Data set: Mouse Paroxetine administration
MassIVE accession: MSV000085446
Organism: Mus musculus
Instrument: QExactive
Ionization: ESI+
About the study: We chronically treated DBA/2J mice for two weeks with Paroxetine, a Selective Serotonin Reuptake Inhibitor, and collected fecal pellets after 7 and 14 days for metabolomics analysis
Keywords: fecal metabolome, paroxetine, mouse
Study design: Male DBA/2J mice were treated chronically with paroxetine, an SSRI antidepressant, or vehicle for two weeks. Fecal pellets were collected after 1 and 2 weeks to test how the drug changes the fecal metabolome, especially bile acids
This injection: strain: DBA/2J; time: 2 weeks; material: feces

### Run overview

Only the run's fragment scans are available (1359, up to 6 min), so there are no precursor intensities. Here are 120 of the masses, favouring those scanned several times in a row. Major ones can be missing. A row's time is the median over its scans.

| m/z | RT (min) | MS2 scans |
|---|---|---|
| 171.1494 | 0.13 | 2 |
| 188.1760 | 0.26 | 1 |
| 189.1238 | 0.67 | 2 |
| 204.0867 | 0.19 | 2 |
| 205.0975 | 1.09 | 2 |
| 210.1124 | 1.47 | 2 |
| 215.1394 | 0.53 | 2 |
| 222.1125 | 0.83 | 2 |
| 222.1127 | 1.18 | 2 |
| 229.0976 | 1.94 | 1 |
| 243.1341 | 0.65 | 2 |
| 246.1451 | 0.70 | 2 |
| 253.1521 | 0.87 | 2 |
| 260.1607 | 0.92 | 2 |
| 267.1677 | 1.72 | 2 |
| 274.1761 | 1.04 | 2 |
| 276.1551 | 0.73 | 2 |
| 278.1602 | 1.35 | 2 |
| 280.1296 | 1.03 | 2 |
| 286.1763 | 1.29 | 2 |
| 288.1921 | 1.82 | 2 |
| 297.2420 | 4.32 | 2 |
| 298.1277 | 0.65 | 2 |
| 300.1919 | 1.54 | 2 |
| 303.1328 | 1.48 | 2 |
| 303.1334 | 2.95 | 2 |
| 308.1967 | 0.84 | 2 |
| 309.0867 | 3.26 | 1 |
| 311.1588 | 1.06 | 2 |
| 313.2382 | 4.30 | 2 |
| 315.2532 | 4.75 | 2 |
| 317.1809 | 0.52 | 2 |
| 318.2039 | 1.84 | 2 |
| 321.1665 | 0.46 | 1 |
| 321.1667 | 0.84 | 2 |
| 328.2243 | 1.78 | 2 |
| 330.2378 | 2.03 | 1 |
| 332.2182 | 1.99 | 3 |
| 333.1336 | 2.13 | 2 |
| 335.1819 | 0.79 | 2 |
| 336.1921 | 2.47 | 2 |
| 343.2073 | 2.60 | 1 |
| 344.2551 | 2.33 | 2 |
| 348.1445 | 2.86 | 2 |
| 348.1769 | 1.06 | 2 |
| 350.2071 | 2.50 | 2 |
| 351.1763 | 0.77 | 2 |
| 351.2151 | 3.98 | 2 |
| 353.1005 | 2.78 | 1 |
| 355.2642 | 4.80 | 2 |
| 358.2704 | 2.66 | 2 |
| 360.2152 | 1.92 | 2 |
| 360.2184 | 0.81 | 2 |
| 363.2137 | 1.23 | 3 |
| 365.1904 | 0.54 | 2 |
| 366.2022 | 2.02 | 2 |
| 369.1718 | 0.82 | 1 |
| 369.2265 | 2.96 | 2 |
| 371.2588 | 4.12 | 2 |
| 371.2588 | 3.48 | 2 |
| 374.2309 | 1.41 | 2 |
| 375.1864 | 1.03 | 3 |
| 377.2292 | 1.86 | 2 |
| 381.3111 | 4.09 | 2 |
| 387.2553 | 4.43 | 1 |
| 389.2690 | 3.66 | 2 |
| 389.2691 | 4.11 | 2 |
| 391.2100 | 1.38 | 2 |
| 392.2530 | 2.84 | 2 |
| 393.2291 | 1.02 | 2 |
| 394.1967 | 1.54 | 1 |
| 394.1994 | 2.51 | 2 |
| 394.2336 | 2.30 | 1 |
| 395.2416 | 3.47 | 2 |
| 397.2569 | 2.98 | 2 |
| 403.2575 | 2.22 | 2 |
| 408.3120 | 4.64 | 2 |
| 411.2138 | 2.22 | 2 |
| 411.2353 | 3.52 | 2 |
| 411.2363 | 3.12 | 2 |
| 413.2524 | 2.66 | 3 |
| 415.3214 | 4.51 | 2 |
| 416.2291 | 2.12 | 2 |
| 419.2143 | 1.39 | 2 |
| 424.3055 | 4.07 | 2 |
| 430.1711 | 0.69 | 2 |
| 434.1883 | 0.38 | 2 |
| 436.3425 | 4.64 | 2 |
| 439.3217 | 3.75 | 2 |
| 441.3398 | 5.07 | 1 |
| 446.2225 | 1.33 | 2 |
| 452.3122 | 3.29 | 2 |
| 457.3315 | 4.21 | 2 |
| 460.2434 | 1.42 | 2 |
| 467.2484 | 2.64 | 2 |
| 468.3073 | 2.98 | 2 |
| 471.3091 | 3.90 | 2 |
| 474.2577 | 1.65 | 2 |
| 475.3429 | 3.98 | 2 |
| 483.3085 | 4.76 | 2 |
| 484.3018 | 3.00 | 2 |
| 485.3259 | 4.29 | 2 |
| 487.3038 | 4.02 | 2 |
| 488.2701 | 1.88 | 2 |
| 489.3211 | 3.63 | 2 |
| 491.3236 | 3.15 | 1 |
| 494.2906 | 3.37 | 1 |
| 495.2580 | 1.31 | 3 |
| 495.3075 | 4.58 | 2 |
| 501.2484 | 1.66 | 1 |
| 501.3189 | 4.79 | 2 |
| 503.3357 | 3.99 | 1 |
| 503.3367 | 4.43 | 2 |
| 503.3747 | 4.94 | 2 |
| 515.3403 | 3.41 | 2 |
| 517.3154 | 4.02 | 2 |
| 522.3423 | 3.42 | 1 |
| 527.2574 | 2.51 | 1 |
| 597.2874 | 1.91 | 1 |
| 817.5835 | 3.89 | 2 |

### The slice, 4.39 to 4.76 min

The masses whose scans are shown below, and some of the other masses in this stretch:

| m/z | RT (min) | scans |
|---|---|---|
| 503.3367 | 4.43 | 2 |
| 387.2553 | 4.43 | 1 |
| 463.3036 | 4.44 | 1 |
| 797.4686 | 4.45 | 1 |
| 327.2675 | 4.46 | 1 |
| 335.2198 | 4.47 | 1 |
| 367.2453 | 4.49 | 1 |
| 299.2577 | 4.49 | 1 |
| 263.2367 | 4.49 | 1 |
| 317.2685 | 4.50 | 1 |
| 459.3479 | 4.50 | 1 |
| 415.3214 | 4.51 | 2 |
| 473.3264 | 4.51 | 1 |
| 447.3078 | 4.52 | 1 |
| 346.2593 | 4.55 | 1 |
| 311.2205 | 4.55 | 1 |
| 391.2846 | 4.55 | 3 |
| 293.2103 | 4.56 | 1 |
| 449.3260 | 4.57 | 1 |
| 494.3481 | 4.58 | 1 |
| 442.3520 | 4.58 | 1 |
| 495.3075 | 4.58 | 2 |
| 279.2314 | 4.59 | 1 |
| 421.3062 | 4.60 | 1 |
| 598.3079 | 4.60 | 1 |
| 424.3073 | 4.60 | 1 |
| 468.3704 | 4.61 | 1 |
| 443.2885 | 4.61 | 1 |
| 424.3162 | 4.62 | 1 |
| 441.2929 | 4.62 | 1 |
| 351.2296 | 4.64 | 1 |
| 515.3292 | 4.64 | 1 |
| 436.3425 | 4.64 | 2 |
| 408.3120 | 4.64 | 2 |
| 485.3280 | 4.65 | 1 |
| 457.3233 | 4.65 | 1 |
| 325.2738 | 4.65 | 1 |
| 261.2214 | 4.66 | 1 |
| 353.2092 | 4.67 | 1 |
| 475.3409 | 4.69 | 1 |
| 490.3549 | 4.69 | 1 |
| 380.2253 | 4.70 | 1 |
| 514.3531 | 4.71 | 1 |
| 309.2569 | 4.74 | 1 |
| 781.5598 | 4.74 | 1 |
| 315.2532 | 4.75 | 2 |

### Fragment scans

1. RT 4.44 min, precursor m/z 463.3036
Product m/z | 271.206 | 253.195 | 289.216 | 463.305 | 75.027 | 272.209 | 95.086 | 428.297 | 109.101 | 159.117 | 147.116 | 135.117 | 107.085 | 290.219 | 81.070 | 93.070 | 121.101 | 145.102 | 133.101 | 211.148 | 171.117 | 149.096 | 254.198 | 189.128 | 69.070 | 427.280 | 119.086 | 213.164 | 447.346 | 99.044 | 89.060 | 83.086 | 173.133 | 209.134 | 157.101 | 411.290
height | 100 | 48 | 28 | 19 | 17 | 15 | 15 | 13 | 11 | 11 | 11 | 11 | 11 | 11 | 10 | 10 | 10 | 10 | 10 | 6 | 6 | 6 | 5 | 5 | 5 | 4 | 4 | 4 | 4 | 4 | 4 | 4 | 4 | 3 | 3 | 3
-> Low-mass fragments fit 171.117 C13H15+, 159.117 C12H15+, 147.116 C11H15+, 145.102 C11H13+, 135.117 C10H15+, 133.101 C10H13+, 121.101 C9H13+, 109.101 C8H13+, 107.085 C8H11+, 95.086 C7H11+, 93.070 C7H9+, 81.070 C6H9+. No confident formula. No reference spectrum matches.

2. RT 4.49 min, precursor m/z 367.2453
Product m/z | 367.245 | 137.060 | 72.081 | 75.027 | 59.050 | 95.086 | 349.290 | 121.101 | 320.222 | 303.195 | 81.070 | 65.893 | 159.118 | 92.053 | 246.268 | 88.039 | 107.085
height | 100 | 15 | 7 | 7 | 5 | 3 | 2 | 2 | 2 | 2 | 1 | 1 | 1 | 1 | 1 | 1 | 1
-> Low-mass fragments fit 121.101 C9H13+, 107.085 C8H11+, 95.086 C7H11+, 88.039 C3H6NO2+, 81.070 C6H9+, 72.081 C4H10N+, 59.050 C3H7O+. No confident formula. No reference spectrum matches.

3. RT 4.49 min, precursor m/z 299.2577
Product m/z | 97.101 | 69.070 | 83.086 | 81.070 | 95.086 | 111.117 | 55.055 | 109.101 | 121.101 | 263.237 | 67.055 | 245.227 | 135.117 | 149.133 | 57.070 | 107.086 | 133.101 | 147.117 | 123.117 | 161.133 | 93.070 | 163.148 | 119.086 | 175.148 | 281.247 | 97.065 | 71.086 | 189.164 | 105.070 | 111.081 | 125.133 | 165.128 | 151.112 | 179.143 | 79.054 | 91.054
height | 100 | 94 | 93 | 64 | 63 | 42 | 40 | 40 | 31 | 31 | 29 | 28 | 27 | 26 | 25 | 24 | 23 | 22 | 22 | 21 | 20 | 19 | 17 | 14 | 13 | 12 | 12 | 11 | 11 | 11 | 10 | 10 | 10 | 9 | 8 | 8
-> The ion is C18H35O3+. (p = 1.00).
Peak formulas, by exact mass:
- 281.247: C18H33O2+
- 263.237: C18H31O+
- 245.227: C18H29+
- 163.148: C12H19+
- 161.133: C12H17+
- 151.112: C10H15O+
- 149.133: C11H17+
- 147.117: C11H15+
- 135.117: C10H15+
- 133.101: C10H13+
- 125.133: C9H17+
- 123.117: C9H15+
- 121.101: C9H13+
- 119.086: C9H11+
- 111.117: C8H15+
- 111.081: C7H11O+
- 109.101: C8H13+
- 107.086: C8H11+
- 105.070: C8H9+
- 97.101: C7H13+
- 97.065: C6H9O+
- 95.086: C7H11+
- 93.070: C7H9+
- 91.054: C7H7+
- 83.086: C6H11+
- 81.070: C6H9+
- 79.054: C6H7+
- 71.086: C5H11+
- 69.070: C5H9+
- 67.055: C5H7+
- 57.070: C4H9+
- 55.055: C4H7+

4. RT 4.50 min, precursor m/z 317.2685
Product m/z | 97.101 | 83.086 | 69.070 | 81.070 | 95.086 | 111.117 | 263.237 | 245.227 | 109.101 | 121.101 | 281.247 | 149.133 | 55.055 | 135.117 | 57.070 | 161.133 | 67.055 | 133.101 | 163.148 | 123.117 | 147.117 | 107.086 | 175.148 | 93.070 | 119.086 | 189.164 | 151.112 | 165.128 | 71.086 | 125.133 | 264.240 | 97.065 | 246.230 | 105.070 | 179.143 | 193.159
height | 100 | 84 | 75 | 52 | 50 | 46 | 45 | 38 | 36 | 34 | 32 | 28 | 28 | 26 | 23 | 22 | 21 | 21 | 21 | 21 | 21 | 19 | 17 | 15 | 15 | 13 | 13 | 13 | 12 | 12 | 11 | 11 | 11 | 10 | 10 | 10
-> Likely 9,10-Dihydroxystearic acid, CCCCCCCCC(O)C(O)CCCCCCCC(=O)O or a close isomer (C18H36O4, [M+H]+). (p = 0.83).
Peak formulas, by exact mass:
- 281.247: C18H33O2+
- 263.237: C18H31O+
- 245.227: C18H29+
- 165.128: C11H17O+
- 163.148: C12H19+
- 161.133: C12H17+
- 151.112: C10H15O+
- 149.133: C11H17+
- 147.117: C11H15+
- 135.117: C10H15+
- 133.101: C10H13+
- 125.133: C9H17+
- 123.117: C9H15+
- 121.101: C9H13+
- 119.086: C9H11+
- 111.117: C8H15+
- 109.101: C8H13+
- 107.086: C8H11+
- 105.070: C8H9+
- 97.101: C7H13+
- 97.065: C6H9O+
- 95.086: C7H11+
- 93.070: C7H9+
- 83.086: C6H11+
- 81.070: C6H9+
- 71.086: C5H11+
- 69.070: C5H9+
- 67.055: C5H7+
- 57.070: C4H9+
- 55.055: C4H7+

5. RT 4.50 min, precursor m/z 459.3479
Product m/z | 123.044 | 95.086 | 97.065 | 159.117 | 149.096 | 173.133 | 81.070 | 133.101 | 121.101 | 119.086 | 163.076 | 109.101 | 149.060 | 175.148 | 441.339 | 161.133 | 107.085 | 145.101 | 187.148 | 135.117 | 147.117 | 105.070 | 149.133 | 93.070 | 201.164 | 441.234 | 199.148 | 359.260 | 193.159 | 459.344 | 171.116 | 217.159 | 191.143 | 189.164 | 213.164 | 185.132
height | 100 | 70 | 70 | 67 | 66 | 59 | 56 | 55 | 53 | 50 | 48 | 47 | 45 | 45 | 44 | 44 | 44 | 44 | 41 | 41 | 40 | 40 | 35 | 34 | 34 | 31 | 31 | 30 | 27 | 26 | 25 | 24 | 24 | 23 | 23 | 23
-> Tentative composition C29H47O4+. This ion alone may not settle the call. (p = 0.89).
Peak formulas, by exact mass:
- 459.344: C29H47O4+ (precursor)
- 441.339: C29H45O3+
- 359.260: C23H35O3+
- 217.159: C15H21O+
- 213.164: C16H21+
- 201.164: C15H21+
- 199.148: C15H19+
- 193.159: C13H21O+
- 191.143: C13H19O+
- 189.164: C14H21+
- 187.148: C14H19+
- 185.132: C14H17+
- 175.148: C13H19+
- 173.133: C13H17+
- 171.116: C13H15+
- 163.076: C10H11O2+
- 161.133: C12H17+
- 159.117: C12H15+
- 149.133: C11H17+
- 149.096: C10H13O+
- 149.060: C9H9O2+
- 147.117: C11H15+
- 145.101: C11H13+
- 135.117: C10H15+
- 133.101: C10H13+
- 123.044: C7H7O2+
- 121.101: C9H13+
- 119.086: C9H11+
- 109.101: C8H13+
- 107.085: C8H11+
- 105.070: C8H9+
- 97.065: C6H9O+
- 95.086: C7H11+
- 93.070: C7H9+
- 81.070: C6H9+

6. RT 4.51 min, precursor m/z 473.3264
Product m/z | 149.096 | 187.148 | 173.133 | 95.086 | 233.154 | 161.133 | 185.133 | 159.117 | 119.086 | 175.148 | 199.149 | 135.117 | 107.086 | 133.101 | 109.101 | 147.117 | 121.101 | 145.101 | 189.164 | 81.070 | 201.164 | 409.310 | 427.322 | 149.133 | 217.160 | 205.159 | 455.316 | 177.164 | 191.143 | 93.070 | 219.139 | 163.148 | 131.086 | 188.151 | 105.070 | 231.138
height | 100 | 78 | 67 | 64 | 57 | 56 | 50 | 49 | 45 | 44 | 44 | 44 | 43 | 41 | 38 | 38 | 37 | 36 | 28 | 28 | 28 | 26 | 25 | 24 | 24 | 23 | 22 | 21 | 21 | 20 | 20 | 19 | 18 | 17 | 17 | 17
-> Level 3: related to the [M+H]+ ion of a known compound, C=C(C)C1CCC2(C(=O)O)CCC3(C)C(CCC4C5(C)CCC(=O)C(C)(C)C5C(O)CC43C)C12, with +O -CH2 (+1.9793 Da). (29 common, 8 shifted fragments) Ion C29H45O5+, neutral C29H44O5. The scaffold is a hypothesis.
Peak formulas, by exact mass:
- 455.316: C29H43O4+
- 409.310: C28H41O2+
- 233.154: C15H21O2+
- 219.139: C14H19O2+
- 217.160: C15H21O+
- 205.159: C14H21O+
- 201.164: C15H21+
- 199.149: C15H19+
- 191.143: C13H19O+
- 189.164: C14H21+
- 187.148: C14H19+
- 185.133: C14H17+
- 177.164: C13H21+
- 175.148: C13H19+
- 173.133: C13H17+
- 163.148: C12H19+
- 161.133: C12H17+
- 159.117: C12H15+
- 149.133: C11H17+
- 149.096: C10H13O+
- 147.117: C11H15+
- 145.101: C11H13+
- 135.117: C10H15+
- 133.101: C10H13+
- 131.086: C10H11+
- 121.101: C9H13+
- 119.086: C9H11+
- 109.101: C8H13+
- 107.086: C8H11+
- 105.070: C8H9+
- 95.086: C7H11+
- 93.070: C7H9+
- 81.070: C6H9+

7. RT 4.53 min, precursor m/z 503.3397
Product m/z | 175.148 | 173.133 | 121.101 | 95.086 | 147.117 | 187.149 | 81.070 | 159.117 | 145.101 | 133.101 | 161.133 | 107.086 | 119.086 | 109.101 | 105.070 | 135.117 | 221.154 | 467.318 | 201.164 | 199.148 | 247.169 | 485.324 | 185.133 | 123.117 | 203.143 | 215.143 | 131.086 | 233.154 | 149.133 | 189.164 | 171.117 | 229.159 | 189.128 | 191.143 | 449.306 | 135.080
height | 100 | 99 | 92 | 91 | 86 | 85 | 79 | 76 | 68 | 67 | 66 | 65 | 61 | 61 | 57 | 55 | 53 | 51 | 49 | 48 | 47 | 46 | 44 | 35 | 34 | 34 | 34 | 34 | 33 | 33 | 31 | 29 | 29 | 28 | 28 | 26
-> [M+H]+ of C30H46O6. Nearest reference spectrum ilexgeninA, CC1CCC2(C(=O)O)CCC3(C)C(=CCC4C5(C)CCC(O)C(C)(C(=O)O)C5CCC43C)C2C1(C)O; the fit is partial, so an isomer is as likely.
Peak formulas, by exact mass:
- 467.318: C30H43O4+
- 247.169: C16H23O2+
- 221.154: C14H21O2+
- 201.164: C15H21+
- 199.148: C15H19+
- 189.164: C14H21+
- 187.149: C14H19+
- 185.133: C14H17+
- 175.148: C13H19+
- 173.133: C13H17+
- 171.117: C13H15+
- 161.133: C12H17+
- 159.117: C12H15+
- 149.133: C11H17+
- 147.117: C11H15+
- 145.101: C11H13+
- 135.117: C10H15+
- 133.101: C10H13+
- 131.086: C10H11+
- 121.101: C9H13+
- 119.086: C9H11+
- 109.101: C8H13+
- 107.086: C8H11+
- 105.070: C8H9+
- 95.086: C7H11+
- 81.070: C6H9+

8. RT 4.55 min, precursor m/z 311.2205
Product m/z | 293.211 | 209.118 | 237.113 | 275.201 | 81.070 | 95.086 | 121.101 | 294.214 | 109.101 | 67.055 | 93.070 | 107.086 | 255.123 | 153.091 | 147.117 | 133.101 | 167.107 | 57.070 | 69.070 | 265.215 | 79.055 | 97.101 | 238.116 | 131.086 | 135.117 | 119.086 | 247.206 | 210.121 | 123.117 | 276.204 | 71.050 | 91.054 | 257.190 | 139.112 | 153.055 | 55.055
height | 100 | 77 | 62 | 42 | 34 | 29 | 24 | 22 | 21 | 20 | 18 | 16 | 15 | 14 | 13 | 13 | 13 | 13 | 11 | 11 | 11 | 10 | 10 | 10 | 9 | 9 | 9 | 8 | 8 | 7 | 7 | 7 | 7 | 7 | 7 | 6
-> The ion is C18H31O4+. (p = 1.00).
Peak formulas, by exact mass:
- 293.211: C18H29O3+
- 275.201: C18H27O2+
- 265.215: C17H29O2+
- 257.190: C18H25O+
- 247.206: C17H27O+
- 209.118: C12H17O3+
- 167.107: C10H15O2+
- 153.091: C9H13O2+
- 153.055: C8H9O3+
- 147.117: C11H15+
- 139.112: C9H15O+
- 135.117: C10H15+
- 133.101: C10H13+
- 131.086: C10H11+
- 123.117: C9H15+
- 121.101: C9H13+
- 119.086: C9H11+
- 109.101: C8H13+
- 107.086: C8H11+
- 97.101: C7H13+
- 95.086: C7H11+
- 93.070: C7H9+
- 91.054: C7H7+
- 81.070: C6H9+
- 79.055: C6H7+
- 71.050: C4H7O+
- 69.070: C5H9+
- 67.055: C5H7+
- 57.070: C4H9+
- 55.055: C4H7+

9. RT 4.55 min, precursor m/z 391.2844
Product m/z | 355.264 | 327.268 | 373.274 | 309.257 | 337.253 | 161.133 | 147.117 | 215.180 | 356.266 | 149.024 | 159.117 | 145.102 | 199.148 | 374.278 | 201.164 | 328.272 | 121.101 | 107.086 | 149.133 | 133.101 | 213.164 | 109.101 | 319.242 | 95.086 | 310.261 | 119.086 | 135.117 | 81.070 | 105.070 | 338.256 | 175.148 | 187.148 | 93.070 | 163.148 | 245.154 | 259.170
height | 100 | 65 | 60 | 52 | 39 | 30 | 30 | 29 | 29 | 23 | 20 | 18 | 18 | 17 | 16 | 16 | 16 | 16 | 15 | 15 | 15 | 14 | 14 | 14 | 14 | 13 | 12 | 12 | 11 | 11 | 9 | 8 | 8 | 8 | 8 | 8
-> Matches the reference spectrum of 12-Ketolithocholic acid. Formula C24H38O4, ion [M+H]+, structure C12(C)C(=O)CC3C(CCC4CC(O)CCC43C)C1CCC2C(C)CCC(=O)O.
Peak formulas, by exact mass:
- 373.274: C24H37O3+
- 355.264: C24H35O2+
- 337.253: C24H33O+
- 327.268: C23H35O+
- 319.242: C24H31+
- 309.257: C23H33+
- 259.170: C17H23O2+
- 245.154: C16H21O2+
- 215.180: C16H23+
- 213.164: C16H21+
- 201.164: C15H21+
- 199.148: C15H19+
- 187.148: C14H19+
- 175.148: C13H19+
- 163.148: C12H19+
- 161.133: C12H17+
- 159.117: C12H15+
- 149.133: C11H17+
- 147.117: C11H15+
- 145.102: C11H13+
- 135.117: C10H15+
- 133.101: C10H13+
- 121.101: C9H13+
- 119.086: C9H11+
- 109.101: C8H13+
- 107.086: C8H11+
- 105.070: C8H9+
- 95.086: C7H11+

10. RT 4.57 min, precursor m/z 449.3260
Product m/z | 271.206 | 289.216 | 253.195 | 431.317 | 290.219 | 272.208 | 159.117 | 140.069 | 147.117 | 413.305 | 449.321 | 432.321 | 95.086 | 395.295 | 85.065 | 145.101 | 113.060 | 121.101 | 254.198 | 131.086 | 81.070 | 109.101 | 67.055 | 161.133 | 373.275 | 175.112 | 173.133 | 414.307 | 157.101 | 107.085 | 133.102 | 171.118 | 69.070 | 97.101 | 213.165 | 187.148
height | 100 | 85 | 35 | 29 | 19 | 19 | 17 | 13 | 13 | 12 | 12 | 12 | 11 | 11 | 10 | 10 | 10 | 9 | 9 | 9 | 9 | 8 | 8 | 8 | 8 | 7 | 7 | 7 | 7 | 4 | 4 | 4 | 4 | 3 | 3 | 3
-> Likely formula C27H44O5 ([M+H]+, ion C27H45O5+). (p = 0.97).
Peak formulas, by exact mass:
- 431.317: C27H43O4+
- 413.305: C27H41O3+
- 395.295: C27H39O2+
- 373.275: C24H37O3+
- 289.216: C19H29O2+
- 271.206: C19H27O+
- 175.112: C12H15O+
- 173.133: C13H17+
- 161.133: C12H17+
- 159.117: C12H15+
- 157.101: C12H13+
- 147.117: C11H15+
- 145.101: C11H13+
- 133.102: C10H13+
- 131.086: C10H11+
- 121.101: C9H13+
- 113.060: C6H9O2+
- 109.101: C8H13+
- 107.085: C8H11+
- 95.086: C7H11+
- 85.065: C5H9O+
- 81.070: C6H9+
- 67.055: C5H7+

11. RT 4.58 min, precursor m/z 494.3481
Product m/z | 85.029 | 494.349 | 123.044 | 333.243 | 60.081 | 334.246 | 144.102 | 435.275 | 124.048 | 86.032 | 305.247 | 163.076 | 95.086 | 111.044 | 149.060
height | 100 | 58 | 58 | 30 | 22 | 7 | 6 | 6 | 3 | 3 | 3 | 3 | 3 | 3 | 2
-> CAR 21:4;O2, C28H47NO6, [M+H]+; acylcarnitine by its class-specific fragments.
Peak formulas, by exact mass:
- 494.349: C28H48NO6+ (precursor)
- 435.275: C25H39O6+
- 333.243: C21H33O3+
- 144.102: C7H14NO2+
- 123.044: C7H7O2+
- 85.029: C4H5O2+
- 60.081: C3H10N+

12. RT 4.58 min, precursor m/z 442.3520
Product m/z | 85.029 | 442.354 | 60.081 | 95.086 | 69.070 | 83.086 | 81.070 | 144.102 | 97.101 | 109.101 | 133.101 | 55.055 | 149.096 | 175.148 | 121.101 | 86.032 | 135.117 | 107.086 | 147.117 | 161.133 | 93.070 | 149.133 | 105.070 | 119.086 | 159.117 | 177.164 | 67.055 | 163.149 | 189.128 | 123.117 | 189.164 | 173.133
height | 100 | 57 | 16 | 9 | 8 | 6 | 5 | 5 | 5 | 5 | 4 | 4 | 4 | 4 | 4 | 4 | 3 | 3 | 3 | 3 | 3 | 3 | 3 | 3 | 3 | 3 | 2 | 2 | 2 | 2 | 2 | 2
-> [M+H]+ of CAR 18:1;O, C25H47NO5 (rule-based lipid annotation).
Peak formulas, by exact mass:
- 442.354: C25H48NO5+ (precursor)
- 144.102: C7H14NO2+
- 133.101: C10H13+
- 109.101: C8H13+
- 97.101: C7H13+
- 95.086: C7H11+
- 85.029: C4H5O2+
- 83.086: C6H11+
- 81.070: C6H9+
- 69.070: C5H9+
- 60.081: C3H10N+
- 55.055: C4H7+

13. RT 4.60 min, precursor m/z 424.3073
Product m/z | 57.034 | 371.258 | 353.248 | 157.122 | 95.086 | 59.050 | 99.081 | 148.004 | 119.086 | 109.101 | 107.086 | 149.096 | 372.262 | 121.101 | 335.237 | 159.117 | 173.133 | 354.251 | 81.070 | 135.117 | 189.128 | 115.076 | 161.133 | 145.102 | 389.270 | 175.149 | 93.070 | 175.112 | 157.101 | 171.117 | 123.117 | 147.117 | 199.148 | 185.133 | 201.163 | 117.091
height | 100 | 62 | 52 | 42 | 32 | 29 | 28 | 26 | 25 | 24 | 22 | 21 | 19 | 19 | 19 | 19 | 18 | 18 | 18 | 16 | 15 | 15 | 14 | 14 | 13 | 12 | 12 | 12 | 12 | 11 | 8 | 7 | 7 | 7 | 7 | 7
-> Tentative composition C24H42NO5+. (p = 0.85). Likely class: Steroids and steroid derivatives.
Peak formulas, by exact mass:
- 389.270: C24H37O4+
- 371.258: C24H35O3+
- 353.248: C24H33O2+
- 335.237: C24H31O+
- 201.163: C15H21+
- 199.148: C15H19+
- 189.128: C13H17O+
- 185.133: C14H17+
- 175.149: C13H19+
- 175.112: C12H15O+
- 173.133: C13H17+
- 171.117: C13H15+
- 161.133: C12H17+
- 159.117: C12H15+
- 157.122: C9H17O2+
- 157.101: C12H13+
- 149.096: C10H13O+
- 147.117: C11H15+
- 145.102: C11H13+
- 135.117: C10H15+
- 123.117: C9H15+
- 121.101: C9H13+
- 119.086: C9H11+
- 117.091: C6H13O2+
- 115.076: C6H11O2+
- 109.101: C8H13+
- 107.086: C8H11+
- 99.081: C6H11O+
- 95.086: C7H11+
- 93.070: C7H9+
- 81.070: C6H9+
- 59.050: C3H7O+
- 57.034: C3H5O+

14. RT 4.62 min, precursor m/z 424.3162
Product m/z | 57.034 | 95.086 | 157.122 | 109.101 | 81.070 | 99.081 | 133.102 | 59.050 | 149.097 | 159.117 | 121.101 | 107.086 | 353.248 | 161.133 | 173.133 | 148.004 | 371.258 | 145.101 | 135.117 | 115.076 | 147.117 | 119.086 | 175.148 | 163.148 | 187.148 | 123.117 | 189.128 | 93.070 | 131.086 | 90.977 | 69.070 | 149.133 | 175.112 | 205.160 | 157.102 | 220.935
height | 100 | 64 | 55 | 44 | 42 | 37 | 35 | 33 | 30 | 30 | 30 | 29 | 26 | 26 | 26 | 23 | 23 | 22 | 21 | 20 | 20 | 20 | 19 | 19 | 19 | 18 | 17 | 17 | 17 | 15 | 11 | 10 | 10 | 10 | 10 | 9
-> Low-mass fragments fit 173.133 C13H17+, 163.148 C12H19+, 161.133 C12H17+, 159.117 C12H15+, 157.102 C12H13+, 149.133 C11H17+, 149.097 C10H13O+, 147.117 C11H15+, 145.101 C11H13+, 135.117 C10H15+, 133.102 C10H13+, 131.086 C10H11+, 123.117 C9H15+, 121.101 C9H13+, 119.086 C9H11+, 115.076 C6H11O2+, 109.101 C8H13+, 107.086 C8H11+, 95.086 C7H11+, 93.070 C7H9+, 81.070 C6H9+, 69.070 C5H9+, 59.050 C3H7O+, 57.034 C3H5O+. Formula candidates: C23H42N3O4+, score 0.27. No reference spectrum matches.

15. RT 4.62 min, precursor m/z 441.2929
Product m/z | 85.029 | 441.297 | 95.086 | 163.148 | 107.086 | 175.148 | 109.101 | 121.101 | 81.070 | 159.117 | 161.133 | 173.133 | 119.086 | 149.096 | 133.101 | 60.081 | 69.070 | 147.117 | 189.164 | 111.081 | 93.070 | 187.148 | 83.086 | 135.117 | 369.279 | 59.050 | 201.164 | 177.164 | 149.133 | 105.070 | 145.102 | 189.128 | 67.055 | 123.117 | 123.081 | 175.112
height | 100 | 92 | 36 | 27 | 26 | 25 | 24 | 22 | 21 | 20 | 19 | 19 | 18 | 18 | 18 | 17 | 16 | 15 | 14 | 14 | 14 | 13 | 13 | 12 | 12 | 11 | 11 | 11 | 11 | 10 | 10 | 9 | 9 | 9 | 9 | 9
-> Low-mass fragments fit 173.133 C13H17+, 163.148 C12H19+, 161.133 C12H17+, 159.117 C12H15+, 149.133 C11H17+, 147.117 C11H15+, 145.102 C11H13+, 135.117 C10H15+, 133.101 C10H13+, 123.117 C9H15+, 121.101 C9H13+, 119.086 C9H11+, 109.101 C8H13+, 107.086 C8H11+, 105.070 C8H9+, 95.086 C7H11+, 93.070 C7H9+, 85.029 C4H5O2+, 83.086 C6H11+, 81.070 C6H9+, 69.070 C5H9+, 67.055 C5H7+, 60.081 C3H10N+, 59.050 C3H7O+. No confident formula. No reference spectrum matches.

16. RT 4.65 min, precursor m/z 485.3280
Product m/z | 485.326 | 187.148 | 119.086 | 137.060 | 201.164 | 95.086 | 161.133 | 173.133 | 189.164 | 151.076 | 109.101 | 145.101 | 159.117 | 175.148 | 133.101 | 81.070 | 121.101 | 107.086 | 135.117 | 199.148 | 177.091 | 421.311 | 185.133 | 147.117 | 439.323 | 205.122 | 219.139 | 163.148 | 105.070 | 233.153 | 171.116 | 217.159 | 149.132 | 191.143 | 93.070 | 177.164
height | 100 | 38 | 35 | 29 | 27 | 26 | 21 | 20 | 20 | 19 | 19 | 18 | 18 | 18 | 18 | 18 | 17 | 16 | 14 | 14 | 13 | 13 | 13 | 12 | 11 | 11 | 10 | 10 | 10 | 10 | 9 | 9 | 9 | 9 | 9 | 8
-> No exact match. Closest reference: Asiatic Acid, CC1CCC2(C(=O)O)CCC3(C)C(=CCC4C5(C)CC(O)C(O)C(C)(CO)C5CCC43C)C2C1C ([M+H-H2O]+ 471.3469), shifted by +13.9793 (+O -H2). 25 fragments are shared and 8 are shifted. That gives C30H45O5+. The formula is firmer than the structure.
Peak formulas, by exact mass:
- 485.326: C30H45O5+ (precursor)
- 439.323: C29H43O3+
- 421.311: C29H41O2+
- 233.153: C15H21O2+
- 219.139: C14H19O2+
- 217.159: C15H21O+
- 205.122: C13H17O2+
- 201.164: C15H21+
- 199.148: C15H19+
- 191.143: C13H19O+
- 189.164: C14H21+
- 187.148: C14H19+
- 177.164: C13H21+
- 175.148: C13H19+
- 173.133: C13H17+
- 171.116: C13H15+
- 163.148: C12H19+
- 161.133: C12H17+
- 159.117: C12H15+
- 149.132: C11H17+
- 147.117: C11H15+
- 145.101: C11H13+
- 135.117: C10H15+
- 133.101: C10H13+
- 121.101: C9H13+
- 119.086: C9H11+
- 109.101: C8H13+
- 107.086: C8H11+
- 105.070: C8H9+
- 95.086: C7H11+
- 93.070: C7H9+
- 81.070: C6H9+

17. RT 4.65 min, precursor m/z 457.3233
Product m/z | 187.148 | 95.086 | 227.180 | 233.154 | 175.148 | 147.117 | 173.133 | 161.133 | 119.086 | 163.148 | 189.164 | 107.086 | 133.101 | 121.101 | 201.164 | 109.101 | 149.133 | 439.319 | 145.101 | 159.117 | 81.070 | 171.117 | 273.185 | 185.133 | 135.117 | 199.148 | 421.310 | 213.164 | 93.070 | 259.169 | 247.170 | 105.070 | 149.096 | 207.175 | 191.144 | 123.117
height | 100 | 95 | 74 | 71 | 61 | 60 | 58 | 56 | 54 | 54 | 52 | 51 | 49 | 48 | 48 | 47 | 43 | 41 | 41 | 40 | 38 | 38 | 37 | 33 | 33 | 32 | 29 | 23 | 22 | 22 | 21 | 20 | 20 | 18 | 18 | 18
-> Low-mass fragments fit 173.133 C13H17+, 171.117 C13H15+, 163.148 C12H19+, 161.133 C12H17+, 159.117 C12H15+, 149.133 C11H17+, 147.117 C11H15+, 145.101 C11H13+, 135.117 C10H15+, 133.101 C10H13+, 123.117 C9H15+, 121.101 C9H13+, 119.086 C9H11+, 109.101 C8H13+, 107.086 C8H11+, 105.070 C8H9+, 95.086 C7H11+, 93.070 C7H9+, 81.070 C6H9+. No confident formula. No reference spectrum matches.

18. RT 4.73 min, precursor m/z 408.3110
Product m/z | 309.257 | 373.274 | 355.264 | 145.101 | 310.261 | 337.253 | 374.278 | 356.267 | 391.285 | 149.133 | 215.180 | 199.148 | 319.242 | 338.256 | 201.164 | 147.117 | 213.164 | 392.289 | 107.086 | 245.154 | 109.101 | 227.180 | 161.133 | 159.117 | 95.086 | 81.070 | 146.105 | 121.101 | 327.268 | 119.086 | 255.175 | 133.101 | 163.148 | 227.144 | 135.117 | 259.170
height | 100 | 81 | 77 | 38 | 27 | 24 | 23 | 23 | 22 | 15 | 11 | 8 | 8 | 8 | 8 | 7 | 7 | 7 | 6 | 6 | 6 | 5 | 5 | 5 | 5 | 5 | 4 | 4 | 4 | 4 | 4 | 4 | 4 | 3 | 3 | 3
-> Formula C24H38O4, ion [M+NH4]+. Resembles 12-Ketolithocholic acid (CC(CCC(=O)O)C1CCC2C3CCC4CC(O)CCC4(C)C3CC(=O)C12C) but not peak for peak; possibly an isomer.
Peak formulas, by exact mass:
- 391.285: C24H39O4+
- 373.274: C24H37O3+
- 355.264: C24H35O2+
- 337.253: C24H33O+
- 309.257: C23H33+
- 215.180: C16H23+
- 213.164: C16H21+
- 201.164: C15H21+
- 199.148: C15H19+
- 163.148: C12H19+
- 161.133: C12H17+
- 159.117: C12H15+
- 149.133: C11H17+
- 147.117: C11H15+
- 145.101: C11H13+
- 135.117: C10H15+
- 133.101: C10H13+
- 121.101: C9H13+
- 119.086: C9H11+
- 109.101: C8H13+
- 107.086: C8H11+
- 95.086: C7H11+
- 81.070: C6H9+

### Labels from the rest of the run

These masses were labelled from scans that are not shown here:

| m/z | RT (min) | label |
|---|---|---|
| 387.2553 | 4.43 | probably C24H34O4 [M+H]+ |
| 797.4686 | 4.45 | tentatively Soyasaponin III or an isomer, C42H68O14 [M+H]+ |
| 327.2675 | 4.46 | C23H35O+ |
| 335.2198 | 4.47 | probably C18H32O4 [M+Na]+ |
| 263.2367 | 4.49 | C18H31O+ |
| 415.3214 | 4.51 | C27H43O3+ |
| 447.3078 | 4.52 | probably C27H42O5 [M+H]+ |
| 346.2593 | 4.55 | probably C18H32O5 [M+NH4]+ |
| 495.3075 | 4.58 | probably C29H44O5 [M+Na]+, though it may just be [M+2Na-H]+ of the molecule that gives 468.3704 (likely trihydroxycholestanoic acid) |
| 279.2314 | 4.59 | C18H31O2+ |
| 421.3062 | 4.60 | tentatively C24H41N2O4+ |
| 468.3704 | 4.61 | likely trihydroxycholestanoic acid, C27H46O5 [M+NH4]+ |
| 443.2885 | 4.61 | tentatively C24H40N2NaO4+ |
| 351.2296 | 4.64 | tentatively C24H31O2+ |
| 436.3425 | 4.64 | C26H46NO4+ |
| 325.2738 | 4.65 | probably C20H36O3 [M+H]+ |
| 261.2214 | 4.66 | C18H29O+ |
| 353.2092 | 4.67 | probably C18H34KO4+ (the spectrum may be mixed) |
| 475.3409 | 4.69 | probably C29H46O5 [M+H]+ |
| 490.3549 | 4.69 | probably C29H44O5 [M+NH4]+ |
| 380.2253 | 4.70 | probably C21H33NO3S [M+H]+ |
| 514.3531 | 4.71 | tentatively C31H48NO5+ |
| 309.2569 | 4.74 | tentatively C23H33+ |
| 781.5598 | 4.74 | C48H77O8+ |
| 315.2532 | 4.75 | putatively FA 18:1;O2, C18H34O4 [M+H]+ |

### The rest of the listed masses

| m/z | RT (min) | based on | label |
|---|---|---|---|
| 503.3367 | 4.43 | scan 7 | tentatively ilexgeninA or an isomer, C30H46O6 [M+H]+ |
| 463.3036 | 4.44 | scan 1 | unlabelled |
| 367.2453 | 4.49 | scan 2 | unlabelled |
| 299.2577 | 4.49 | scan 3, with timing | probably [M+H-H2O]+ of the molecule that gives 317.2685 (likely 9,10-Dihydroxystearic acid or an isomer) |
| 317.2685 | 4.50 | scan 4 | likely 9,10-Dihydroxystearic acid or an isomer, C18H36O4 [M+H]+ |
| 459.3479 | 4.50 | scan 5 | tentatively C29H47O4+ |
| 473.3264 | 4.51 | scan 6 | probably C29H44O5 [M+H]+ |
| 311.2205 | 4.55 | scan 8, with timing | probably [M+H-H2O]+ of the molecule that gives 346.2593 (C18H32O5) |
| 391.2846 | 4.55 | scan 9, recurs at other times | putatively 12-Ketolithocholic acid, C24H38O4 [M+H]+ (perhaps background, or a peak's tail) |
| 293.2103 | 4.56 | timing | probably [M+H-2H2O]+ of the molecule that gives 346.2593 (C18H32O5) |
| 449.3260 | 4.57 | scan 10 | probably C27H44O5 [M+H]+ |
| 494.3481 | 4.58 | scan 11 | CAR 21:4;O2, C28H47NO6 [M+H]+ |
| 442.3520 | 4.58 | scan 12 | CAR 18:1;O, C25H47NO5 [M+H]+ |
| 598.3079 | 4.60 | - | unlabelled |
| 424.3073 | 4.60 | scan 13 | tentatively C24H42NO5+ |
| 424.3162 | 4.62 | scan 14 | unlabelled |
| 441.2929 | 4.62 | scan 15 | unlabelled |
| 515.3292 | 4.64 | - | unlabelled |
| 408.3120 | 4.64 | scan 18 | tentatively 12-Ketolithocholic acid or an isomer, C24H38O4 [M+NH4]+ |
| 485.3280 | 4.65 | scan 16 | C30H45O5+ |
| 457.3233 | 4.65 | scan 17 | unlabelled |

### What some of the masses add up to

- At 4.50 min, 2 masses probably come from one molecule, likely 9,10-Dihydroxystearic acid or an isomer (C18H36O4): 317.2685 [M+H]+ and 299.2577 [M+H-H2O]+.
- At 4.55 min, 3 masses probably come from one molecule, C18H32O5: 346.2593 [M+NH4]+, 311.2205 [M+H-H2O]+ and 293.2103 [M+H-2H2O]+.